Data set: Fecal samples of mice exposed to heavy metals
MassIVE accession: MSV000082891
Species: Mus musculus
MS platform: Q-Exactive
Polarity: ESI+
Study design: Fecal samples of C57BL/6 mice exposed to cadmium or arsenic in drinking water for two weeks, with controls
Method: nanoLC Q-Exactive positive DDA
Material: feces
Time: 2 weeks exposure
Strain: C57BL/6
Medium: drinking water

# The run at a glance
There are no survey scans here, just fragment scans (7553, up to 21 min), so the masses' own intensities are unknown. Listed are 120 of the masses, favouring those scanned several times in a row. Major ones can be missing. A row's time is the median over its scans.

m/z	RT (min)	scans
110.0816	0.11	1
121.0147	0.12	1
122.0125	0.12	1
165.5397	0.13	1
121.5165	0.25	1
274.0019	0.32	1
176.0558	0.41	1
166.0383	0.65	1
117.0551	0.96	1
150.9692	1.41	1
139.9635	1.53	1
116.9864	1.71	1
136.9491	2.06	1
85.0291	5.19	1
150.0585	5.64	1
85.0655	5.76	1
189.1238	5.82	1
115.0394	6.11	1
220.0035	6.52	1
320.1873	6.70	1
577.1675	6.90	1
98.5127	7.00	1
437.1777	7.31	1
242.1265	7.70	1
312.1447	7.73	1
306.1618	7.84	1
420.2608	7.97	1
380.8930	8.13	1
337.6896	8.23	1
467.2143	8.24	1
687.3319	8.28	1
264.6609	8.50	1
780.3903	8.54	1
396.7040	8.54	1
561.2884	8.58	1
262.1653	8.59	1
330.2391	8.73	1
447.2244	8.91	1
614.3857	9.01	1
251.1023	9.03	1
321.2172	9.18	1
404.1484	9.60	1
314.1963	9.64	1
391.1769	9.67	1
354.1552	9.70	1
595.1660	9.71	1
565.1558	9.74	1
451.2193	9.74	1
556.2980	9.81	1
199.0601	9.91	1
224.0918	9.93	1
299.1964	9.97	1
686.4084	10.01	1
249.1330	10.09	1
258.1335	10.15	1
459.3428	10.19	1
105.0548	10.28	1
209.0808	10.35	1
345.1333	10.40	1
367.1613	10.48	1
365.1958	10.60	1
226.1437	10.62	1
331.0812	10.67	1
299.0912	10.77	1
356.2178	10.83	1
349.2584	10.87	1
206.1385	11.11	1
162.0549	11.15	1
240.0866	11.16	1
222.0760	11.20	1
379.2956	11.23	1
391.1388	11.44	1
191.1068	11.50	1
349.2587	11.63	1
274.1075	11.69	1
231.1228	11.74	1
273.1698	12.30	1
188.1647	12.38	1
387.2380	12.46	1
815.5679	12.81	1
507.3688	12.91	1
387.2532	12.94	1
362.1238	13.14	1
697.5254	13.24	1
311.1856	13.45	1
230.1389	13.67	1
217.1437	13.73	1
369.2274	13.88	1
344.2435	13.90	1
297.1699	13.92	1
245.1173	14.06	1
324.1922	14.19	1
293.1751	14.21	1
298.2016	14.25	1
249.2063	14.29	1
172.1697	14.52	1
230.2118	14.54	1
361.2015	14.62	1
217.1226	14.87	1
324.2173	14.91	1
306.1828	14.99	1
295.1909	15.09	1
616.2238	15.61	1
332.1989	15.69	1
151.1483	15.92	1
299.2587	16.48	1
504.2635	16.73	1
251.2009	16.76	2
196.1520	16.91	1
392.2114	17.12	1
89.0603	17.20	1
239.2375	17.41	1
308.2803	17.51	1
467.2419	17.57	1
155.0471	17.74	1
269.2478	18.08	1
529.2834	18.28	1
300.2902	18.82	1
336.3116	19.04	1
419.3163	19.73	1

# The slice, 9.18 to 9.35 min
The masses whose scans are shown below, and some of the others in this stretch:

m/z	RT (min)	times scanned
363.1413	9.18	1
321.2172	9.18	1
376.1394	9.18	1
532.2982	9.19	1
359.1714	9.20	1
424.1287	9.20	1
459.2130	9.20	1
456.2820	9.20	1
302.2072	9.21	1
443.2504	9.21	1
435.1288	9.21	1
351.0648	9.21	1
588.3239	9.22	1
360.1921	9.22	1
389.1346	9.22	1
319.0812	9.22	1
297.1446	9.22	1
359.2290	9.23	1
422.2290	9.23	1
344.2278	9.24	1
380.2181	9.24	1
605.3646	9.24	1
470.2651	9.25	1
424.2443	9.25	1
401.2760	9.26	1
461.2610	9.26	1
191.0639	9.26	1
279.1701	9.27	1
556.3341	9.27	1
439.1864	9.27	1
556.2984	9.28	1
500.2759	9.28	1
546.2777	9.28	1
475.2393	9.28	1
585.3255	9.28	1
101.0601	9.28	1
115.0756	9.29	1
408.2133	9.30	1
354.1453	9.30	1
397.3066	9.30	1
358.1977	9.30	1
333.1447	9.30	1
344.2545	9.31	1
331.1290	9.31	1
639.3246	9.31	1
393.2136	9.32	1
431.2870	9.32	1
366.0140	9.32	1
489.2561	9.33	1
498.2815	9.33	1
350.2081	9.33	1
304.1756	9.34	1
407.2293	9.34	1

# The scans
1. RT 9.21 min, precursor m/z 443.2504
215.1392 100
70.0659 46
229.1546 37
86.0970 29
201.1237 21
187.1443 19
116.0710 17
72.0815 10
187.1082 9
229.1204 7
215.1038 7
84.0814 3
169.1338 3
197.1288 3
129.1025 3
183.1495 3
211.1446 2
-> C20H35N4O7+; most likely C20H34N4O7 as [M+H]+. No structure assigned. Class: Polypeptides.
Fragment ions:
m/z 229.1546 C11H21N2O3+
m/z 229.1204 C10H17N2O4+
m/z 215.1392 C10H19N2O3+
m/z 215.1038 C9H15N2O4+
m/z 201.1237 C9H17N2O3+
m/z 187.1443 C9H19N2O2+
m/z 187.1082 C8H15N2O3+
m/z 116.0710 C5H10NO2+
m/z 86.0970 C5H12N+
m/z 72.0815 C4H10N+
m/z 70.0659 C4H8N+

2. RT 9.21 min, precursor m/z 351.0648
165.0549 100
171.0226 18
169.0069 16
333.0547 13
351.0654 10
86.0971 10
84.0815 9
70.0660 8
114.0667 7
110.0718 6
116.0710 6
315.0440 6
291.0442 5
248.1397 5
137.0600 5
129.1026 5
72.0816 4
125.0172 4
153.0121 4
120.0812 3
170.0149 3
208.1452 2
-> Precursor loses H2O to 333.0547. Ranked ion formulas (unconfirmed): C15H15N2O6S+, score 0.87. If right, neutral C15H14N2O6S, [M+H]+. If C15H15N2O6S+: fragments: 333.0547 C15H13N2O5S+, 315.0440 C15H11N2O4S+, 291.0442 C13H11N2O4S+, 171.0226 C6H7N2O2S+, 169.0069 C6H5N2O2S+, 165.0549 C9H9O3+, 137.0600 C8H9O2+, 125.0172 C5H5N2S+, 116.0710 C5H10NO2+, 84.0815 C5H10N+, 70.0660 C4H8N+.

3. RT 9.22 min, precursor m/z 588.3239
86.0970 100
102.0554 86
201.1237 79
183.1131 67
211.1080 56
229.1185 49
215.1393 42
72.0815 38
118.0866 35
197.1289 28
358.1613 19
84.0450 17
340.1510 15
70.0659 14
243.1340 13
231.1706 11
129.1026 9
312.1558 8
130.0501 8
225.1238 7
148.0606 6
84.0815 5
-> C26H46N5O10+; most likely C26H45N5O10 as [M+H]+. No structure assigned.
Fragment ions:
m/z 358.1613 C15H24N3O7+
m/z 340.1510 C15H22N3O6+
m/z 312.1558 C14H22N3O5+
m/z 231.1706 C11H23N2O3+
m/z 229.1185 C10H17N2O4+
m/z 225.1238 C11H17N2O3+
m/z 215.1393 C10H19N2O3+
m/z 211.1080 C10H15N2O3+
m/z 201.1237 C9H17N2O3+
m/z 197.1289 C10H17N2O2+
m/z 183.1131 C9H15N2O2+
m/z 148.0606 C5H10NO4+
m/z 130.0501 C5H8NO3+
m/z 129.1026 C6H13N2O+
m/z 118.0866 C5H12NO2+
m/z 102.0554 C4H8NO2+
m/z 86.0970 C5H12N+
m/z 84.0815 C5H10N+
m/z 84.0450 C4H6NO+
m/z 72.0815 C4H10N+
m/z 70.0659 C4H8N+

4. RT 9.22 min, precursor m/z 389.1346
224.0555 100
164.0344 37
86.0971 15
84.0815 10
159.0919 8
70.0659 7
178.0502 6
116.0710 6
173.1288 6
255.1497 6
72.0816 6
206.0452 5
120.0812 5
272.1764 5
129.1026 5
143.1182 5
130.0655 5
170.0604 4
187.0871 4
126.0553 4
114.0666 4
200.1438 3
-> C19H21N2O7+; most likely C19H20N2O7 as [M+H]+. No structure assigned. Class: Carboxylic acids and derivatives.
Fragment ions:
m/z 255.1497 C16H19N2O+
m/z 224.0555 C10H10NO5+
m/z 206.0452 C10H8NO4+
m/z 187.0871 C11H11N2O+
m/z 178.0502 C9H8NO3+
m/z 170.0604 C11H8NO+
m/z 164.0344 C8H6NO3+
m/z 159.0919 C10H11N2+
m/z 143.1182 C7H15N2O+
m/z 130.0655 C9H8N+
m/z 129.1026 C6H13N2O+
m/z 126.0553 C6H8NO2+
m/z 120.0812 C8H10N+
m/z 116.0710 C5H10NO2+
m/z 86.0971 C5H12N+
m/z 84.0815 C5H10N+
m/z 72.0816 C4H10N+
m/z 70.0659 C4H8N+

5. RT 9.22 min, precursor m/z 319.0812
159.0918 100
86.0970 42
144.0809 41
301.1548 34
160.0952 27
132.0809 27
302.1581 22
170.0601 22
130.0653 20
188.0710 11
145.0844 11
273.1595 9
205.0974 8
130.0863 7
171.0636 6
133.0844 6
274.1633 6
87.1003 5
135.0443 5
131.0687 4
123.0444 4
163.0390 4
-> Small ions: 144.0809 C10H10N+, 132.0809 C9H10N+, 130.0653 C9H8N+, 86.0970 C5H12N+. Often a marker: 130.0653 (indole methylene), 86.0970 (leucine or isoleucine immonium); isomers are possible.

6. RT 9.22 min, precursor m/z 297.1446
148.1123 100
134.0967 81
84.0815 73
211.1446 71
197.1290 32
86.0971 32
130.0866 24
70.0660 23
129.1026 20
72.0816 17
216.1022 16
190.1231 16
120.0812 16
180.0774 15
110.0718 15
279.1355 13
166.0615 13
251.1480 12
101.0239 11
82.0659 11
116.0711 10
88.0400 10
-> Ion formula C14H21N2O5+; adduct and structure open. Class: Carboxylic acids and derivatives.
Fragment ions:
m/z 279.1355 C14H19N2O4+
m/z 216.1022 C13H14NO2+
m/z 211.1446 C11H19N2O2+
m/z 197.1290 C10H17N2O2+
m/z 190.1231 C12H16NO+
m/z 148.1123 C10H14N+
m/z 134.0967 C9H12N+
m/z 130.0866 C6H12NO2+
m/z 129.1026 C6H13N2O+
m/z 120.0812 C8H10N+
m/z 116.0711 C5H10NO2+
m/z 101.0239 C4H5O3+
m/z 88.0400 C3H6NO2+
m/z 86.0971 C5H12N+
m/z 84.0815 C5H10N+
m/z 82.0659 C5H8N+
m/z 72.0816 C4H10N+
m/z 70.0660 C4H8N+

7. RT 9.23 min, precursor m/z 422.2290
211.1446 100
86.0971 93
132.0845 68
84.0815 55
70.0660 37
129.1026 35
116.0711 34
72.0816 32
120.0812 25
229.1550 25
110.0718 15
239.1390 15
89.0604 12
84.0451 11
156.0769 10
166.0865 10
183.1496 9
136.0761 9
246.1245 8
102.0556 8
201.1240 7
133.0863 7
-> C21H32N3O6+; most likely C21H31N3O6 as [M+H]+. No structure assigned.
Fragment ions:
m/z 246.1245 C13H16N3O2+
m/z 239.1390 C12H19N2O3+
m/z 229.1550 C11H21N2O3+
m/z 211.1446 C11H19N2O2+
m/z 201.1240 C9H17N2O3+
m/z 183.1496 C10H19N2O+
m/z 166.0865 C9H12NO2+
m/z 156.0769 C6H10N3O2+
m/z 136.0761 C8H10NO+
m/z 129.1026 C6H13N2O+
m/z 120.0812 C8H10N+
m/z 116.0711 C5H10NO2+
m/z 110.0718 C5H8N3+
m/z 102.0556 C4H8NO2+
m/z 86.0971 C5H12N+
m/z 84.0815 C5H10N+
m/z 84.0451 C4H6NO+
m/z 72.0816 C4H10N+
m/z 70.0660 C4H8N+

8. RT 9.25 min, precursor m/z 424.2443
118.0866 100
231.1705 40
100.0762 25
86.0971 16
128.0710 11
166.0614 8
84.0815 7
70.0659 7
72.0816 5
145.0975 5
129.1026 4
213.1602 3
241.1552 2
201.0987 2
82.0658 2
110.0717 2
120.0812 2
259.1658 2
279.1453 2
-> C21H34N3O6+; most likely C21H33N3O6 as [M+H]+. No structure assigned. Class: Carboxylic acids and derivatives.
Fragment ions:
m/z 231.1705 C11H23N2O3+
m/z 166.0614 C7H8N3O2+
m/z 145.0975 C6H13N2O2+
m/z 128.0710 C6H10NO2+
m/z 118.0866 C5H12NO2+
m/z 100.0762 C5H10NO+
m/z 86.0971 C5H12N+
m/z 84.0815 C5H10N+
m/z 72.0816 C4H10N+
m/z 70.0659 C4H8N+

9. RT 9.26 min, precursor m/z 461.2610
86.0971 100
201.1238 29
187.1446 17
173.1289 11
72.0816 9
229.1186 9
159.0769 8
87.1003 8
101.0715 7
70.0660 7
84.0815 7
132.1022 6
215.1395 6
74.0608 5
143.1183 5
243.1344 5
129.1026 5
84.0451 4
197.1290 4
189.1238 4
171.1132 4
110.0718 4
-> Ion formula C20H37N4O8+; adduct and structure open.
Fragment ions:
m/z 243.1344 C11H19N2O4+
m/z 229.1186 C10H17N2O4+
m/z 215.1395 C10H19N2O3+
m/z 201.1238 C9H17N2O3+
m/z 197.1290 C10H17N2O2+
m/z 189.1238 C8H17N2O3+
m/z 187.1446 C9H19N2O2+
m/z 173.1289 C8H17N2O2+
m/z 159.0769 C6H11N2O3+
m/z 143.1183 C7H15N2O+
m/z 132.1022 C6H14NO2+
m/z 129.1026 C6H13N2O+
m/z 101.0715 C4H9N2O+
m/z 86.0971 C5H12N+
m/z 84.0815 C5H10N+
m/z 84.0451 C4H6NO+
m/z 74.0608 C3H8NO+
m/z 72.0816 C4H10N+
m/z 70.0660 C4H8N+

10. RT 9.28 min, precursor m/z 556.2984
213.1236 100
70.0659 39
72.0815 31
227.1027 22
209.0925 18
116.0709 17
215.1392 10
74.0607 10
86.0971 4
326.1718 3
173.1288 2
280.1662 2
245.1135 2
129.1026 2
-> Ion formula C25H42N5O9+; adduct and structure open. Class: Polypeptides.
Fragment ions:
m/z 215.1392 C10H19N2O3+
m/z 213.1236 C10H17N2O3+
m/z 209.0925 C10H13N2O3+
m/z 116.0709 C5H10NO2+
m/z 86.0971 C5H12N+
m/z 74.0607 C3H8NO+
m/z 72.0815 C4H10N+
m/z 70.0659 C4H8N+

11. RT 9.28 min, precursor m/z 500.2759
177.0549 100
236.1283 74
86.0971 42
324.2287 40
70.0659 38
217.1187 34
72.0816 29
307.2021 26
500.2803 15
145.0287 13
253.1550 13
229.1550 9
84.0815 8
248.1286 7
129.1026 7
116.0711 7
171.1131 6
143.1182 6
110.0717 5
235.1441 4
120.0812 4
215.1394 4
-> C27H38N3O6+; most likely C27H37N3O6 as [M+H]+. No structure assigned.
Fragment ions:
m/z 500.2803 C27H38N3O6+ (precursor)
m/z 324.2287 C17H30N3O3+
m/z 307.2021 C17H27N2O3+
m/z 253.1550 C13H21N2O3+
m/z 248.1286 C14H18NO3+
m/z 236.1283 C13H18NO3+
m/z 235.1441 C13H19N2O2+
m/z 229.1550 C11H21N2O3+
m/z 217.1187 C9H17N2O4+
m/z 215.1394 C10H19N2O3+
m/z 177.0549 C10H9O3+
m/z 171.1131 C8H15N2O2+
m/z 145.0287 C9H5O2+
m/z 143.1182 C7H15N2O+
m/z 129.1026 C6H13N2O+
m/z 120.0812 C8H10N+
m/z 116.0711 C5H10NO2+
m/z 110.0717 C5H8N3+
m/z 86.0971 C5H12N+
m/z 84.0815 C5H10N+
m/z 72.0816 C4H10N+
m/z 70.0659 C4H8N+

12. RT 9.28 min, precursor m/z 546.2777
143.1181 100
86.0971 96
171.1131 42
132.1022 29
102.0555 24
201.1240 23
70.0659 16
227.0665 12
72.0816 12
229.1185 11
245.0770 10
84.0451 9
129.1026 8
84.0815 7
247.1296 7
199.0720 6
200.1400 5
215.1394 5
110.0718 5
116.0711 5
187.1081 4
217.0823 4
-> Ion formula C23H40N5O10+; adduct and structure open.
Fragment ions:
m/z 247.1296 C10H19N2O5+
m/z 245.0770 C9H13N2O6+
m/z 229.1185 C10H17N2O4+
m/z 227.0665 C9H11N2O5+
m/z 217.0823 C8H13N2O5+
m/z 215.1394 C10H19N2O3+
m/z 201.1240 C9H17N2O3+
m/z 200.1400 C9H18N3O2+
m/z 199.0720 C8H11N2O4+
m/z 187.1081 C8H15N2O3+
m/z 171.1131 C8H15N2O2+
m/z 143.1181 C7H15N2O+
m/z 132.1022 C6H14NO2+
m/z 129.1026 C6H13N2O+
m/z 116.0711 C5H10NO2+
m/z 110.0718 C5H8N3+
m/z 102.0555 C4H8NO2+
m/z 86.0971 C5H12N+
m/z 84.0815 C5H10N+
m/z 84.0451 C4H6NO+
m/z 72.0816 C4H10N+
m/z 70.0659 C4H8N+

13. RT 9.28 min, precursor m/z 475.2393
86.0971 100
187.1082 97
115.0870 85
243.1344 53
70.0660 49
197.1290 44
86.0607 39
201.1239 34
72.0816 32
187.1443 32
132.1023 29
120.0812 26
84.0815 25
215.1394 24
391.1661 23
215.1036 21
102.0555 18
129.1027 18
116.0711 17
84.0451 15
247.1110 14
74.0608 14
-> C20H35N4O9+; most likely C20H34N4O9 as [M+H]+. No structure assigned.
Fragment ions:
m/z 247.1110 C16H13N3+•
m/z 243.1344 C11H19N2O4+
m/z 215.1394 C10H19N2O3+
m/z 215.1036 C9H15N2O4+
m/z 201.1239 C9H17N2O3+
m/z 197.1290 C10H17N2O2+
m/z 187.1443 C9H19N2O2+
m/z 187.1082 C8H15N2O3+
m/z 132.1023 C6H14NO2+
m/z 129.1027 C6H13N2O+
m/z 120.0812 C8H10N+
m/z 116.0711 C5H10NO2+
m/z 115.0870 C5H11N2O+
m/z 102.0555 C4H8NO2+
m/z 86.0971 C5H12N+
m/z 86.0607 C4H8NO+
m/z 84.0815 C5H10N+
m/z 84.0451 C4H6NO+
m/z 74.0608 C3H8NO+
m/z 72.0816 C4H10N+
m/z 70.0660 C4H8N+

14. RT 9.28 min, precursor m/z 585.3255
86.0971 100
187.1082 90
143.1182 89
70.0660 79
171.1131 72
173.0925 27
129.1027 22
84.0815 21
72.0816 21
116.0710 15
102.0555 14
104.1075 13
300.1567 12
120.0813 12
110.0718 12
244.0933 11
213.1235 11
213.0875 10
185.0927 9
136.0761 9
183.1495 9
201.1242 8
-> C26H45N6O9+; most likely C26H44N6O9 as [M+H]+. No structure assigned.
Fragment ions:
m/z 300.1567 C13H22N3O5+
m/z 244.0933 C9H14N3O5+
m/z 213.1235 C10H17N2O3+
m/z 213.0875 C9H13N2O4+
m/z 201.1242 C9H17N2O3+
m/z 187.1082 C8H15N2O3+
m/z 185.0927 C8H13N2O3+
m/z 183.1495 C10H19N2O+
m/z 173.0925 C7H13N2O3+
m/z 171.1131 C8H15N2O2+
m/z 143.1182 C7H15N2O+
m/z 136.0761 C8H10NO+
m/z 129.1027 C6H13N2O+
m/z 120.0813 C8H10N+
m/z 116.0710 C5H10NO2+
m/z 110.0718 C5H8N3+
m/z 104.1075 C5H14NO+
m/z 102.0555 C4H8NO2+
m/z 86.0971 C5H12N+
m/z 84.0815 C5H10N+
m/z 72.0816 C4H10N+
m/z 70.0660 C4H8N+

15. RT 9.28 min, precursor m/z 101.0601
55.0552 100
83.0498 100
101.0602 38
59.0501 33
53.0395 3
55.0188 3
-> Ion formula C5H9O2+; adduct and structure open. Class: Lactones. May be an in-source fragment.
Fragment ions:
m/z 101.0602 C5H9O2+ (precursor)
m/z 83.0498 C5H7O+
m/z 59.0501 C3H7O+
m/z 55.0552 C4H7+

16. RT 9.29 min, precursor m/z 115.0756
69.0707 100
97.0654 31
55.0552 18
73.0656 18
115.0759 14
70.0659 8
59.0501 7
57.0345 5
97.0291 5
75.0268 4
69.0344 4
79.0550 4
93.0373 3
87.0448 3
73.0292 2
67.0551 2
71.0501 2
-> C6H11O2+; most likely C6H10O2 as [M+H]+. No structure assigned. Class: Lactones.
Fragment ions:
m/z 115.0759 C6H11O2+ (precursor)
m/z 97.0654 C6H9O+
m/z 73.0656 C4H9O+
m/z 69.0707 C5H9+
m/z 59.0501 C3H7O+
m/z 57.0345 C3H5O+
m/z 55.0552 C4H7+

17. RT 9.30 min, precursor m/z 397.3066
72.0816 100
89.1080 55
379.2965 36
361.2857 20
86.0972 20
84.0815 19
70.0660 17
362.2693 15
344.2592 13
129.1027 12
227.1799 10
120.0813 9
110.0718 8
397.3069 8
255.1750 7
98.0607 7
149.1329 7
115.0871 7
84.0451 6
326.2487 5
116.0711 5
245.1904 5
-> C22H41N2O4+; most likely C22H40N2O4 as [M+H]+. No structure assigned.
Fragment ions:
m/z 397.3069 C22H41N2O4+ (precursor)
m/z 379.2965 C22H39N2O3+
m/z 362.2693 C22H36NO3+
m/z 361.2857 C22H37N2O2+
m/z 344.2592 C22H34NO2+
m/z 326.2487 C22H32NO+
m/z 149.1329 C11H17+
m/z 129.1027 C6H13N2O+
m/z 120.0813 C8H10N+
m/z 116.0711 C5H10NO2+
m/z 115.0871 C5H11N2O+
m/z 98.0607 C5H8NO+
m/z 89.1080 C4H13N2+
m/z 86.0972 C5H12N+
m/z 84.0815 C5H10N+
m/z 84.0451 C4H6NO+
m/z 72.0816 C4H10N+
m/z 70.0660 C4H8N+

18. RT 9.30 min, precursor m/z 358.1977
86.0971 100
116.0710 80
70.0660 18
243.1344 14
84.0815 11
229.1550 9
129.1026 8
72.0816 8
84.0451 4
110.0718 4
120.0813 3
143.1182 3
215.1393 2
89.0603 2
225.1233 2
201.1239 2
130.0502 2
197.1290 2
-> [M+H]+ of C16H27N3O6; a weak lead is Ile-Glu-Pro, CCC(C)C(N)C(=O)NC(CCC(=O)O)C(=O)N1CCCC1C(=O)O or something close to it. Class: Carboxylic acids and derivatives.
Fragment ions:
m/z 243.1344 C11H19N2O4+
m/z 229.1550 C11H21N2O3+
m/z 129.1026 C6H13N2O+
m/z 116.0710 C5H10NO2+
m/z 86.0971 C5H12N+
m/z 84.0815 C5H10N+
m/z 72.0816 C4H10N+
m/z 70.0660 C4H8N+
Candidates for C16H27N3O6 [M+H]+, with the chance of each:
26% Ile-Glu-Pro, CCC(C)C(N)C(=O)NC(CCC(=O)O)C(=O)N1CCCC1C(=O)O
8% Leu-Glu-Pro, CC(C)CC(N)C(=O)NC(CCC(=O)O)C(=O)N1CCCC1C(=O)O
66% not listed

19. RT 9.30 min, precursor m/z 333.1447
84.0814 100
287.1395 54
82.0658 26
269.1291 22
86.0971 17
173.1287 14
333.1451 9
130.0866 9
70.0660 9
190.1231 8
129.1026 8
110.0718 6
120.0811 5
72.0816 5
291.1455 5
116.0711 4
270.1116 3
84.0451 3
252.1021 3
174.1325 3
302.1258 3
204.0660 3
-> C17H21N2O5+ fits the precursor's mass; [M+H]+ of C17H20N2O5. Structure not assigned.
Fragment ions:
m/z 333.1451 C17H21N2O5+ (precursor)
m/z 287.1395 C16H19N2O3+
m/z 269.1291 C16H17N2O2+
m/z 190.1231 C12H16NO+
m/z 130.0866 C6H12NO2+
m/z 129.1026 C6H13N2O+
m/z 120.0811 C8H10N+
m/z 86.0971 C5H12N+
m/z 84.0814 C5H10N+
m/z 82.0658 C5H8N+
m/z 72.0816 C4H10N+
m/z 70.0660 C4H8N+

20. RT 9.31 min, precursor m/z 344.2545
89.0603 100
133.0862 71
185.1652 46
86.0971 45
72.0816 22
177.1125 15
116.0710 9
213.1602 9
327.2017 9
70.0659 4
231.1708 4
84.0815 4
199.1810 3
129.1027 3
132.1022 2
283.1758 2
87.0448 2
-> [M+H]+ of C17H33N3O4; a weak lead is Val-Leu-Ile, CCC(C)C(NC(=O)C(CC(C)C)NC(=O)C(N)C(C)C)C(=O)O or something close to it.
Fragment ions:
m/z 231.1708 C11H23N2O3+
m/z 213.1602 C11H21N2O2+
m/z 185.1652 C10H21N2O+
m/z 116.0710 C5H10NO2+
m/z 86.0971 C5H12N+
m/z 72.0816 C4H10N+
m/z 70.0659 C4H8N+

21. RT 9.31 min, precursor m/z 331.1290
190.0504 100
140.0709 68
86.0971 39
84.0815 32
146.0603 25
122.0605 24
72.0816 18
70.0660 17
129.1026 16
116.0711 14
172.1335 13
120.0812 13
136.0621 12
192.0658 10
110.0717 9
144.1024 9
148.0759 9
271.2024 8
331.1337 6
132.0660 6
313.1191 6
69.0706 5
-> Ion formula probably C17H19N2O5+.
Fragment ions:
m/z 331.1337 C17H19N2O5+ (precursor)
m/z 313.1191 C17H17N2O4+
m/z 192.0658 C10H10NO3+
m/z 190.0504 C10H8NO3+
m/z 148.0759 C9H10NO+
m/z 146.0603 C9H8NO+
m/z 144.1024 C7H14NO2+
m/z 140.0709 C7H10NO2+
m/z 132.0660 C5H10NO3+
m/z 129.1026 C6H13N2O+
m/z 122.0605 C7H8NO+
m/z 120.0812 C8H10N+
m/z 116.0711 C5H10NO2+
m/z 86.0971 C5H12N+
m/z 84.0815 C5H10N+
m/z 72.0816 C4H10N+
m/z 70.0660 C4H8N+
m/z 69.0706 C5H9+

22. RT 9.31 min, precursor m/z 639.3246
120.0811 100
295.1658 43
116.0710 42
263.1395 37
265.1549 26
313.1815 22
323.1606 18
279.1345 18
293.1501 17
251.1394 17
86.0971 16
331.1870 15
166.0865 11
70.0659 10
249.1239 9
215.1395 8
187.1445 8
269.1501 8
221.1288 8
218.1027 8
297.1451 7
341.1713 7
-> C30H47N4O11+; most likely C30H46N4O11 as [M+H]+. No structure assigned. Class: Carboxylic acids and derivatives.
Fragment ions:
m/z 341.1713 C16H25N2O6+
m/z 331.1870 C15H27N2O6+
m/z 323.1606 C16H23N2O5+
m/z 313.1815 C20H25O3+
m/z 297.1451 C14H21N2O5+
m/z 295.1658 C15H23N2O4+
m/z 293.1501 C15H21N2O4+
m/z 279.1345 C14H19N2O4+
m/z 269.1501 C13H21N2O4+
m/z 265.1549 C14H21N2O3+
m/z 263.1395 C14H19N2O3+
m/z 251.1394 C13H19N2O3+
m/z 249.1239 C13H17N2O3+
m/z 221.1288 C12H17N2O2+
m/z 218.1027 C9H16NO5+
m/z 215.1395 C10H19N2O3+
m/z 187.1445 C9H19N2O2+
m/z 166.0865 C9H12NO2+
m/z 120.0811 C8H10N+
m/z 116.0710 C5H10NO2+
m/z 86.0971 C5H12N+
m/z 70.0659 C4H8N+
Candidates for C30H46N4O11 [M+H]+, with the chance of each:
18% CC(C)CC(NC(=O)C(NCC(=O)C(O)C(O)C(O)CO)C(C)O)C(=O)NC(Cc1ccccc1)C(=O)N1CCCC1C(=O)O (in silico)
82% not listed

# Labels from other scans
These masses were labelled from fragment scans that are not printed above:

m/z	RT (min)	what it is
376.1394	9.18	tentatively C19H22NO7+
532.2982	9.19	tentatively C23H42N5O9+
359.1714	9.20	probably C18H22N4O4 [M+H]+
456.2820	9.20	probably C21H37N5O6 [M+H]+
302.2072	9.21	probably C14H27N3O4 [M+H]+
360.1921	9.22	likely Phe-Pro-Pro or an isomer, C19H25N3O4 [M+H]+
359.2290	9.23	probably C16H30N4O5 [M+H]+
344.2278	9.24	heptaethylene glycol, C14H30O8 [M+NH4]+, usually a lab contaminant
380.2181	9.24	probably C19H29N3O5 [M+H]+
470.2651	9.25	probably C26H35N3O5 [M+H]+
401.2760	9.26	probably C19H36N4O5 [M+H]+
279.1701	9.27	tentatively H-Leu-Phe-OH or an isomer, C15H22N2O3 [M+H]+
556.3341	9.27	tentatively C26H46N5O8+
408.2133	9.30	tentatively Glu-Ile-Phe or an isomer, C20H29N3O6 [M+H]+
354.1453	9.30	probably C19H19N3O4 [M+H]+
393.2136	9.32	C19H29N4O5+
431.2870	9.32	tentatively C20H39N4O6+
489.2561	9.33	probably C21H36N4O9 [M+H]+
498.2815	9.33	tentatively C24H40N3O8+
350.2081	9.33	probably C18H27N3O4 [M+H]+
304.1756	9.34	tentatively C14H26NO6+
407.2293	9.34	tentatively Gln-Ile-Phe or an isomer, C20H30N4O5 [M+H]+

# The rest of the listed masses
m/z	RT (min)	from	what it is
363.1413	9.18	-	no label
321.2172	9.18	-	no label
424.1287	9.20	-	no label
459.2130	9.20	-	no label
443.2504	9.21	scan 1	probably C20H34N4O7 [M+H]+
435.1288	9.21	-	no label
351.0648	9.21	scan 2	no label
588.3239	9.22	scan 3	probably C26H45N5O10 [M+H]+
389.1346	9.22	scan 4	probably C19H20N2O7 [M+H]+
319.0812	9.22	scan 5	no label
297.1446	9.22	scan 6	C14H21N2O5+
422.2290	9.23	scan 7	probably C21H31N3O6 [M+H]+
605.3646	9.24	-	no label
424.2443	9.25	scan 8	probably C21H33N3O6 [M+H]+
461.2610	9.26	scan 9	C20H37N4O8+
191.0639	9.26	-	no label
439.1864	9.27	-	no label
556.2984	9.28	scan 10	C25H42N5O9+
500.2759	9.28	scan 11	probably C27H37N3O6 [M+H]+
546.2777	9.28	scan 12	C23H40N5O10+
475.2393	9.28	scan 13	probably C20H34N4O9 [M+H]+
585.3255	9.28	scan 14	probably C26H44N6O9 [M+H]+
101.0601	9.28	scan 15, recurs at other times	C5H9O2+ (perhaps background, or a peak's tail)
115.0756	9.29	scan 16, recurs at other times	probably C6H10O2 [M+H]+ (perhaps background, or a peak's tail)
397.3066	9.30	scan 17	probably C22H40N2O4 [M+H]+
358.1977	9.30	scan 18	tentatively Ile-Glu-Pro or an isomer, C16H27N3O6 [M+H]+
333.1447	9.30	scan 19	probably C17H20N2O5 [M+H]+
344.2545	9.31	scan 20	tentatively Val-Leu-Ile or an isomer, C17H33N3O4 [M+H]+
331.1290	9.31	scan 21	tentatively C17H19N2O5+
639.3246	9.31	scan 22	probably C30H46N4O11 [M+H]+
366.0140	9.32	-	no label